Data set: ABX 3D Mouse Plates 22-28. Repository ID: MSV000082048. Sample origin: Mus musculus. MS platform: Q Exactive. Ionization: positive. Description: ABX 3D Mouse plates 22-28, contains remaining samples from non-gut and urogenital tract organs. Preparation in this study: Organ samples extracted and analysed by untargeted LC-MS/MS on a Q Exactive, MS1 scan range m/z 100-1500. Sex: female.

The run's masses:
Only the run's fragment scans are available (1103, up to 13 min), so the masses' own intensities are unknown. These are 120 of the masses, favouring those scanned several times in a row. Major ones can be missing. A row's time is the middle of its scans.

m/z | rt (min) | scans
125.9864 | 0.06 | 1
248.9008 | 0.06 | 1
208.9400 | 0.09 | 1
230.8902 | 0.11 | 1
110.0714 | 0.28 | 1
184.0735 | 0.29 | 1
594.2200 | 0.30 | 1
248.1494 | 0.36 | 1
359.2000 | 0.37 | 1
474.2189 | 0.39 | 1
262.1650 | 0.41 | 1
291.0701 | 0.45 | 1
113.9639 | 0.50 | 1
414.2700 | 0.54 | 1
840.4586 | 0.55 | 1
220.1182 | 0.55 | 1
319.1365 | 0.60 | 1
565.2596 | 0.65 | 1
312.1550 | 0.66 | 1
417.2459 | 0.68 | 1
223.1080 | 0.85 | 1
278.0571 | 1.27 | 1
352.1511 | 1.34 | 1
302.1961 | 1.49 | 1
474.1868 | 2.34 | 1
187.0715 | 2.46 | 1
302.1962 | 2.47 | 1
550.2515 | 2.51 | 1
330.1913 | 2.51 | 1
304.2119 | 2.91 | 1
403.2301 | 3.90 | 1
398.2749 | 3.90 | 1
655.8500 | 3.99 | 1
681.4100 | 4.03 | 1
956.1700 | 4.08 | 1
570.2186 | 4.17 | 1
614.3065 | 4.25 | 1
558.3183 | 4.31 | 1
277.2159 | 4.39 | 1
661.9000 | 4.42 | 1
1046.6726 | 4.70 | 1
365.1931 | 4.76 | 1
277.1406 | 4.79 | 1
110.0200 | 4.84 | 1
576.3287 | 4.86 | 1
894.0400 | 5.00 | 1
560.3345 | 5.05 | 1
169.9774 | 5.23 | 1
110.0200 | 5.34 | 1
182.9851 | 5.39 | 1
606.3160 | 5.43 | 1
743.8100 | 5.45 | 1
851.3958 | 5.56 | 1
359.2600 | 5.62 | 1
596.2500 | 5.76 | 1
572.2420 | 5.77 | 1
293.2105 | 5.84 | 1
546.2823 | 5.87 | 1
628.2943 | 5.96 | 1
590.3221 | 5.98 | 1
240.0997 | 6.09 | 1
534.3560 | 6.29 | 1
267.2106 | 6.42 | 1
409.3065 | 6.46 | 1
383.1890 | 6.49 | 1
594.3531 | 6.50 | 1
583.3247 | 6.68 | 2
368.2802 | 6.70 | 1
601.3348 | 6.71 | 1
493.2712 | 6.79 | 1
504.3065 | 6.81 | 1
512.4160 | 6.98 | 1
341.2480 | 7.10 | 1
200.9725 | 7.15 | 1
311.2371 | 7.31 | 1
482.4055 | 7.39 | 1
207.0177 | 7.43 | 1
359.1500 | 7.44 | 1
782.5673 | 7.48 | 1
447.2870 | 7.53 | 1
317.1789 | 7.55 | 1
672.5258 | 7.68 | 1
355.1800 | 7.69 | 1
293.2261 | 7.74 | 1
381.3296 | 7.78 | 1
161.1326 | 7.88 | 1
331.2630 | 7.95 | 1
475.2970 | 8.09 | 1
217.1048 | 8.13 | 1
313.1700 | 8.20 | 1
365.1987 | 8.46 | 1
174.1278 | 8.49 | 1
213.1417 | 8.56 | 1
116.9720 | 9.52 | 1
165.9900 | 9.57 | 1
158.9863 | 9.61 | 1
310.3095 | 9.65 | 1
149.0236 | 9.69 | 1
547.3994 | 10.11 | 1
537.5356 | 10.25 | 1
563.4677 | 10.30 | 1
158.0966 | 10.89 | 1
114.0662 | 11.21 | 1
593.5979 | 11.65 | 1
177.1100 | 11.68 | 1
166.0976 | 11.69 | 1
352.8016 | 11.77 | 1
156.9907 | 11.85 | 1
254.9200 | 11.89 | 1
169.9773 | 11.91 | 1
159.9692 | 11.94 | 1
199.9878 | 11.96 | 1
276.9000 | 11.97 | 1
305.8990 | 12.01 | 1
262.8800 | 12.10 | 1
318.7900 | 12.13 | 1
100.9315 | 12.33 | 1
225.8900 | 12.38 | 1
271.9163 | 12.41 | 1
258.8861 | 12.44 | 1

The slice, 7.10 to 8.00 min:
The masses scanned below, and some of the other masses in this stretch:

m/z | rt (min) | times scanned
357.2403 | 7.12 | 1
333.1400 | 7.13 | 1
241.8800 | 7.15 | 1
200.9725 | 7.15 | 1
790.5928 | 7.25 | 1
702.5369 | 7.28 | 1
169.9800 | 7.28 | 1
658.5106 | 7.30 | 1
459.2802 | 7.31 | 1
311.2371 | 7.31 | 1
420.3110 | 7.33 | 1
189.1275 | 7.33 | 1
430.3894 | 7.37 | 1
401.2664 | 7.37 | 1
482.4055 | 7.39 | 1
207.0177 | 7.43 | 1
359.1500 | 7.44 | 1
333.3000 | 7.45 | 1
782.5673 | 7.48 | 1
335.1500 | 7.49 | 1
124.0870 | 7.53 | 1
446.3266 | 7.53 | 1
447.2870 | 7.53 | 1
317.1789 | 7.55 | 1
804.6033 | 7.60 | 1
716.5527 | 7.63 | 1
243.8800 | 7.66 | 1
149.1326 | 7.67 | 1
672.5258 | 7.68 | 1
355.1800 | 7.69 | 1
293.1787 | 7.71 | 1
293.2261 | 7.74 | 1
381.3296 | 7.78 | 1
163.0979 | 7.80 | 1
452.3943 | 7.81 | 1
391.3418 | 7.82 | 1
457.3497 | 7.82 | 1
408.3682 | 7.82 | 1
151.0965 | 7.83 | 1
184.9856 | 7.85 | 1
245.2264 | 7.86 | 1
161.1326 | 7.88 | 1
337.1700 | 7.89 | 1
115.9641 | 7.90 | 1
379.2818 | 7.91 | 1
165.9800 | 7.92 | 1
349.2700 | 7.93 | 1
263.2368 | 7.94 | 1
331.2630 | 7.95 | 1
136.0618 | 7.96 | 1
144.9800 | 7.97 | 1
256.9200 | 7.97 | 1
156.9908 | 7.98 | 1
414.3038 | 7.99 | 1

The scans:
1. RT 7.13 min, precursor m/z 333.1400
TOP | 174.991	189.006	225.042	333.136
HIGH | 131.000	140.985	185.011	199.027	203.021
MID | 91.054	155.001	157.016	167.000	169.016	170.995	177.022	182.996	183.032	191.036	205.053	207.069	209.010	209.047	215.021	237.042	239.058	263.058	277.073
Low-mass fragments fit 91.054 C7H7+.

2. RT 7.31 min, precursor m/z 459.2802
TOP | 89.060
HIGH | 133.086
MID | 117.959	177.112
Likely decaethylene glycol, OCCOCCOCCOCCOCCOCCOCCOCCOCCOCCO or a close isomer (C20H42O11, [M+H]+). Class: Organooxygen compounds.
Peak formulas, by exact mass:
177.112 C8H17O4+
133.086 C6H13O3+
89.060 C4H9O2+
Structure candidates for C20H42O11 [M+H]+, most likely first:
decaethylene glycol, OCCOCCOCCOCCOCCOCCOCCOCCOCCOCCO (45%)
something else (55%)

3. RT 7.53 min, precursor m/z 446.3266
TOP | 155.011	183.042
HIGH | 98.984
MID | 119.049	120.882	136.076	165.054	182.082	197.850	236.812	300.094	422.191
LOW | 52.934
Best ion formula, uncertain: C27H44NO4+. Some main peaks are unassigned, so the spectrum may be mixed.

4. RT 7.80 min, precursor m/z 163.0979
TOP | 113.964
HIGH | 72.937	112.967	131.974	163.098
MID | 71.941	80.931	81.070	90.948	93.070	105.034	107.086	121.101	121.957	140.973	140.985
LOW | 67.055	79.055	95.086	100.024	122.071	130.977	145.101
Best ion formula, uncertain: C8H11N4+. The call may need more than this one scan. Some main peaks are unassigned, so the spectrum may be mixed.

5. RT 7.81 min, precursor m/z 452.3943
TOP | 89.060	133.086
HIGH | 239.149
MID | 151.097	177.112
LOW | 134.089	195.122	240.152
Likely CCCCCCCCCCCCCCOCCOCCOCCOCCOCCO or a close isomer (C24H50O6, [M+NH4]+). Class: Organooxygen compounds.
Peak formulas, by exact mass:
239.149 C10H23O6+
151.097 C6H15O4+

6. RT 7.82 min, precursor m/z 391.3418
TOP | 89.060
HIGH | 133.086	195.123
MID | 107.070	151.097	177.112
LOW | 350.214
Likely 2-[2-[2-(2-tetradecoxyethoxy)ethoxy]ethoxy]ethanol, CCCCCCCCCCCCCCOCCOCCOCCOCCO or a close isomer (C22H46O5, [M+H]+). Class: Organooxygen compounds.
Peak formulas, by exact mass:
195.123 C8H19O5+
151.097 C6H15O4+
107.070 C4H11O3+

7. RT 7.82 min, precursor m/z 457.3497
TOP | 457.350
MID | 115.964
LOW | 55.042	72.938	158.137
Comes out with scan 5, and together they fit one molecule, C24H50O6, as [M+NH4]+ there and [M+Na]+ here. The ion is then C24H50NaO6+.

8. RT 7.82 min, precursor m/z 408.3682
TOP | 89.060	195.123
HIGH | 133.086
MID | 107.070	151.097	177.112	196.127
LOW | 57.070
Elutes with scan 6, and the two masses fit one molecule, C22H46O5, as [M+H]+ there and [M+NH4]+ here. Tentatively 2-[2-[2-(2-tetradecoxyethoxy)ethoxy]ethoxy]ethanol, CCCCCCCCCCCCCCOCCOCCOCCOCCO or a related isomer (C22H46O5, [M+NH4]+).
Peak formulas, by exact mass:
195.123 C8H19O5+
151.097 C6H15O4+
107.070 C4H11O3+

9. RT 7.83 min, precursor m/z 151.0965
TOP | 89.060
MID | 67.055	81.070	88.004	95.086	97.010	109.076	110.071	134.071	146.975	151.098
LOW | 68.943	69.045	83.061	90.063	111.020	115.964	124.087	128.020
[M+H]+ of C6H14O4, probably Triethylene glycol, OCCOCCOCCO. Class: Organooxygen compounds.
Peak formulas, by exact mass:
151.098 C6H15O4+ precursor
89.060 C4H9O2+ from *CCOCCO
67.055 C5H7+
Structure candidates for C6H14O4 [M+H]+, most likely first:
Triethylene glycol, OCCOCCOCCO (81%)
something else (19%)

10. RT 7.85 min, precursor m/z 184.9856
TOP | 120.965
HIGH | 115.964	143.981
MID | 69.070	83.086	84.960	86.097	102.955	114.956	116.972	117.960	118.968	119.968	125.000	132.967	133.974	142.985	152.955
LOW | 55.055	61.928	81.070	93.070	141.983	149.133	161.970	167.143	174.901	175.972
Likely inorganic or metal-containing ion.

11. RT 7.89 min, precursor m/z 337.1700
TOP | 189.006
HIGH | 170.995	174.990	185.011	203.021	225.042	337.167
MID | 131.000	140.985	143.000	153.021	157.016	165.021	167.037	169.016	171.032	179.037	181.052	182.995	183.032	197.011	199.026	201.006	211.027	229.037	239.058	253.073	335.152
Probably not a sample metabolite as such: nickel adduct ion, NiC15H35O2S+.

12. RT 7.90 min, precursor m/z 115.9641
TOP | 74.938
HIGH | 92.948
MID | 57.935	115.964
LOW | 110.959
Likely inorganic or metal-containing ion.

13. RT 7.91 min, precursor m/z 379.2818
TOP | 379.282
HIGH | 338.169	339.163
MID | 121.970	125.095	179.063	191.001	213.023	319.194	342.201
The ion is C21H40NaO4+. This ion alone may not settle the call.

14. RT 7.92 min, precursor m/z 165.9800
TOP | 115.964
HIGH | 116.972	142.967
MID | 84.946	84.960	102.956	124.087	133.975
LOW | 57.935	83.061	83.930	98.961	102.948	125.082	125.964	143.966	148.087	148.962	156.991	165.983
Likely inorganic or metal-containing ion.

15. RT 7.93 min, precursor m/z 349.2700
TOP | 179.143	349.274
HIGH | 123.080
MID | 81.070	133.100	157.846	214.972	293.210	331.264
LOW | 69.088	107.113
Tentative formulas, best first: C17H37N2O5+ 0.09. Low-mass fragments fit 81.070 C6H9+.

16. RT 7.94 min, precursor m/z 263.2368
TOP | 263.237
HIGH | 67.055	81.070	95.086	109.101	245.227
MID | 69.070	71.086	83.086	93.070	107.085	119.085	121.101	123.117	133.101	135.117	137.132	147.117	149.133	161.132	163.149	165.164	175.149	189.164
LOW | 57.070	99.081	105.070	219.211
The ion is C18H31O+. Class: Fatty Acyls.
Peak formulas, by exact mass:
263.237 C18H31O+ precursor
245.227 C18H29+ (H2O lost)
219.211 C16H27+ (C2H4O lost)
189.164 C14H21+ (C4H10O lost)
175.149 C13H19+ (C5H12O lost)
165.164 C12H21+ (C6H10O lost)
163.149 C12H19+
161.132 C12H17+
149.133 C11H17+
147.117 C11H15+
137.132 C10H17+
135.117 C10H15+
133.101 C10H13+
123.117 C9H15+
121.101 C9H13+
119.085 C9H11+
109.101 C8H13+
107.085 C8H11+
105.070 C8H9+
99.081 C6H11O+
95.086 C7H11+
93.070 C7H9+
83.086 C6H11+
81.070 C6H9+
71.086 C5H11+
69.070 C5H9+
67.055 C5H7+
57.070 C4H9+

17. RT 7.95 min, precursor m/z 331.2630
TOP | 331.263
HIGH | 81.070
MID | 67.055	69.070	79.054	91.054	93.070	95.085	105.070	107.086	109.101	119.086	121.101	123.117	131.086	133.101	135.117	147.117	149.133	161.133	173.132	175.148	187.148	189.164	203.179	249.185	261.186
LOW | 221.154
Tentatively the lipid FA 22:4;O (C22H36O3, [M+H-H2O]+).
Peak formulas, by exact mass:
331.263 C22H35O2+ precursor
261.186 C17H25O2+ (C5H10 lost)
249.185 C16H25O2+ (C6H10 lost)
221.154 C14H21O2+
189.164 C14H21+
187.148 C14H19+
175.148 C13H19+
173.132 C13H17+
161.133 C12H17+
149.133 C11H17+
147.117 C11H15+
135.117 C10H15+
133.101 C10H13+
131.086 C10H11+
123.117 C9H15+
121.101 C9H13+
119.086 C9H11+
109.101 C8H13+
107.086 C8H11+
105.070 C8H9+
95.085 C7H11+
93.070 C7H9+
91.054 C7H7+
81.070 C6H9+
79.054 C6H7+
69.070 C5H9+
67.055 C5H7+

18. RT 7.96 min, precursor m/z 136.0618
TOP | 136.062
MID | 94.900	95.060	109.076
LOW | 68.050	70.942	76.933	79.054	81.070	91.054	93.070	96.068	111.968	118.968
Best ion formula, uncertain: C5H6N5+. This scan alone may not settle the call.

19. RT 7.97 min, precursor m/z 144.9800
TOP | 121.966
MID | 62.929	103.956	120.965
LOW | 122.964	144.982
Likely inorganic or metal-containing ion.

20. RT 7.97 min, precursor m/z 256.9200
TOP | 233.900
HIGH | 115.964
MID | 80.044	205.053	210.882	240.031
Likely inorganic or metal-containing ion.

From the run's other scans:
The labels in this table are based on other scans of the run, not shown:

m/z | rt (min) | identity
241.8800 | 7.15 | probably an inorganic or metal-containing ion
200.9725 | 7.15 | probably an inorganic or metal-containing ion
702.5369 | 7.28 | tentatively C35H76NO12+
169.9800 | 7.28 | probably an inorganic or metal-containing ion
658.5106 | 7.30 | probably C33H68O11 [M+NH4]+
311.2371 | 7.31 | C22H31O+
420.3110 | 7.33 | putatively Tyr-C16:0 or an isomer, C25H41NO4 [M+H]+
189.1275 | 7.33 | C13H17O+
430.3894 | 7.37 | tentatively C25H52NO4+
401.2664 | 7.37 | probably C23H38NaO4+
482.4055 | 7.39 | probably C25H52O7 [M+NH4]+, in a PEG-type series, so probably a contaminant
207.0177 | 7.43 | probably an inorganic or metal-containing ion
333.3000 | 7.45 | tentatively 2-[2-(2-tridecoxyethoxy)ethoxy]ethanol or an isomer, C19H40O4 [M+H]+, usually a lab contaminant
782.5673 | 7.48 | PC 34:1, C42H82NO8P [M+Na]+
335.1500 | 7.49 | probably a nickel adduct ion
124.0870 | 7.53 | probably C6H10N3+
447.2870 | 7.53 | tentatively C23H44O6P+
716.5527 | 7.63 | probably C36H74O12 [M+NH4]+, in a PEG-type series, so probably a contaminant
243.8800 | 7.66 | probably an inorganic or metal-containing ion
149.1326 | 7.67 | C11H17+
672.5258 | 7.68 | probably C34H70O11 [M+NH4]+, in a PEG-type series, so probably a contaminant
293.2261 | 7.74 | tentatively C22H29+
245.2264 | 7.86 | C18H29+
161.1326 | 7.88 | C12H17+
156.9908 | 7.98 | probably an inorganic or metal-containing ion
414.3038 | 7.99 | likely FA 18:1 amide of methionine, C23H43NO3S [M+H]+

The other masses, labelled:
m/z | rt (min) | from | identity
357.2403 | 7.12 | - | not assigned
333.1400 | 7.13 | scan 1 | not assigned
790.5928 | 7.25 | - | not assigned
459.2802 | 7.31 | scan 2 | likely decaethylene glycol or an isomer, C20H42O11 [M+H]+, usually a lab contaminant
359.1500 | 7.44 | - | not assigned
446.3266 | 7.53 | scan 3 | tentatively C27H44NO4+ (the spectrum may be mixed)
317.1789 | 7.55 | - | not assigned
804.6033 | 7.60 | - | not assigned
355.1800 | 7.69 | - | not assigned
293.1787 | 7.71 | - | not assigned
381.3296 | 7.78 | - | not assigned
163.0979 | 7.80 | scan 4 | tentatively C8H11N4+ (the spectrum may be mixed)
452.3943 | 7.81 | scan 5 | likely CCCCCCCCCCCCCCOCCOCCOCCOCCOCCO or an isomer, C24H50O6 [M+NH4]+, usually a lab contaminant
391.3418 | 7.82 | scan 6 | likely 2-[2-[2-(2-tetradecoxyethoxy)ethoxy]ethoxy]ethanol or an isomer, C22H46O5 [M+H]+, usually a lab contaminant
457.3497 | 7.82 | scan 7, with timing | probably [M+Na]+ of the molecule that gives 452.3943 (likely CCCCCCCCCCCCCCOCCOCCOCCOCCOCCO or an isomer), usually a lab contaminant
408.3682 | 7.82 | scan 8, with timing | probably [M+NH4]+ of the molecule that gives 391.3418 (C22H46O5), usually a lab contaminant
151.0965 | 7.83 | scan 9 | likely Triethylene glycol, C6H14O4 [M+H]+, usually a lab contaminant
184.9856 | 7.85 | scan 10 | probably an inorganic or metal-containing ion
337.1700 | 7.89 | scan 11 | probably a nickel adduct ion
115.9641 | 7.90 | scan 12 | probably an inorganic or metal-containing ion
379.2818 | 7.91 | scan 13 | probably C21H40NaO4+
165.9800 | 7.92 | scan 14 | probably an inorganic or metal-containing ion
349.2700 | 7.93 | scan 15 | not assigned
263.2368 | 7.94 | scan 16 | C18H31O+
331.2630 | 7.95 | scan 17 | tentatively FA 22:4;O, C22H36O3 [M+H-H2O]+
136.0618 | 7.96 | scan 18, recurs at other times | tentatively C5H6N5+ (perhaps background, or a peak's tail)
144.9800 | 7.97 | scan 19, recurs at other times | probably an inorganic or metal-containing ion (perhaps background, or a peak's tail)
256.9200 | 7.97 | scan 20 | probably an inorganic or metal-containing ion

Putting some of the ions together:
- At 7.81 min, 2 masses probably come from one molecule, likely CCCCCCCCCCCCCCOCCOCCOCCOCCOCCO or an isomer (C24H50O6), usually a lab contaminant: 452.3943 [M+NH4]+ and 457.3497 [M+Na]+.
- At 7.82 min, 2 masses probably come from one molecule, likely 2-[2-[2-(2-tetradecoxyethoxy)ethoxy]ethoxy]ethanol or an isomer (C22H46O5), usually a lab contaminant: 391.3418 [M+H]+ and 408.3682 [M+NH4]+.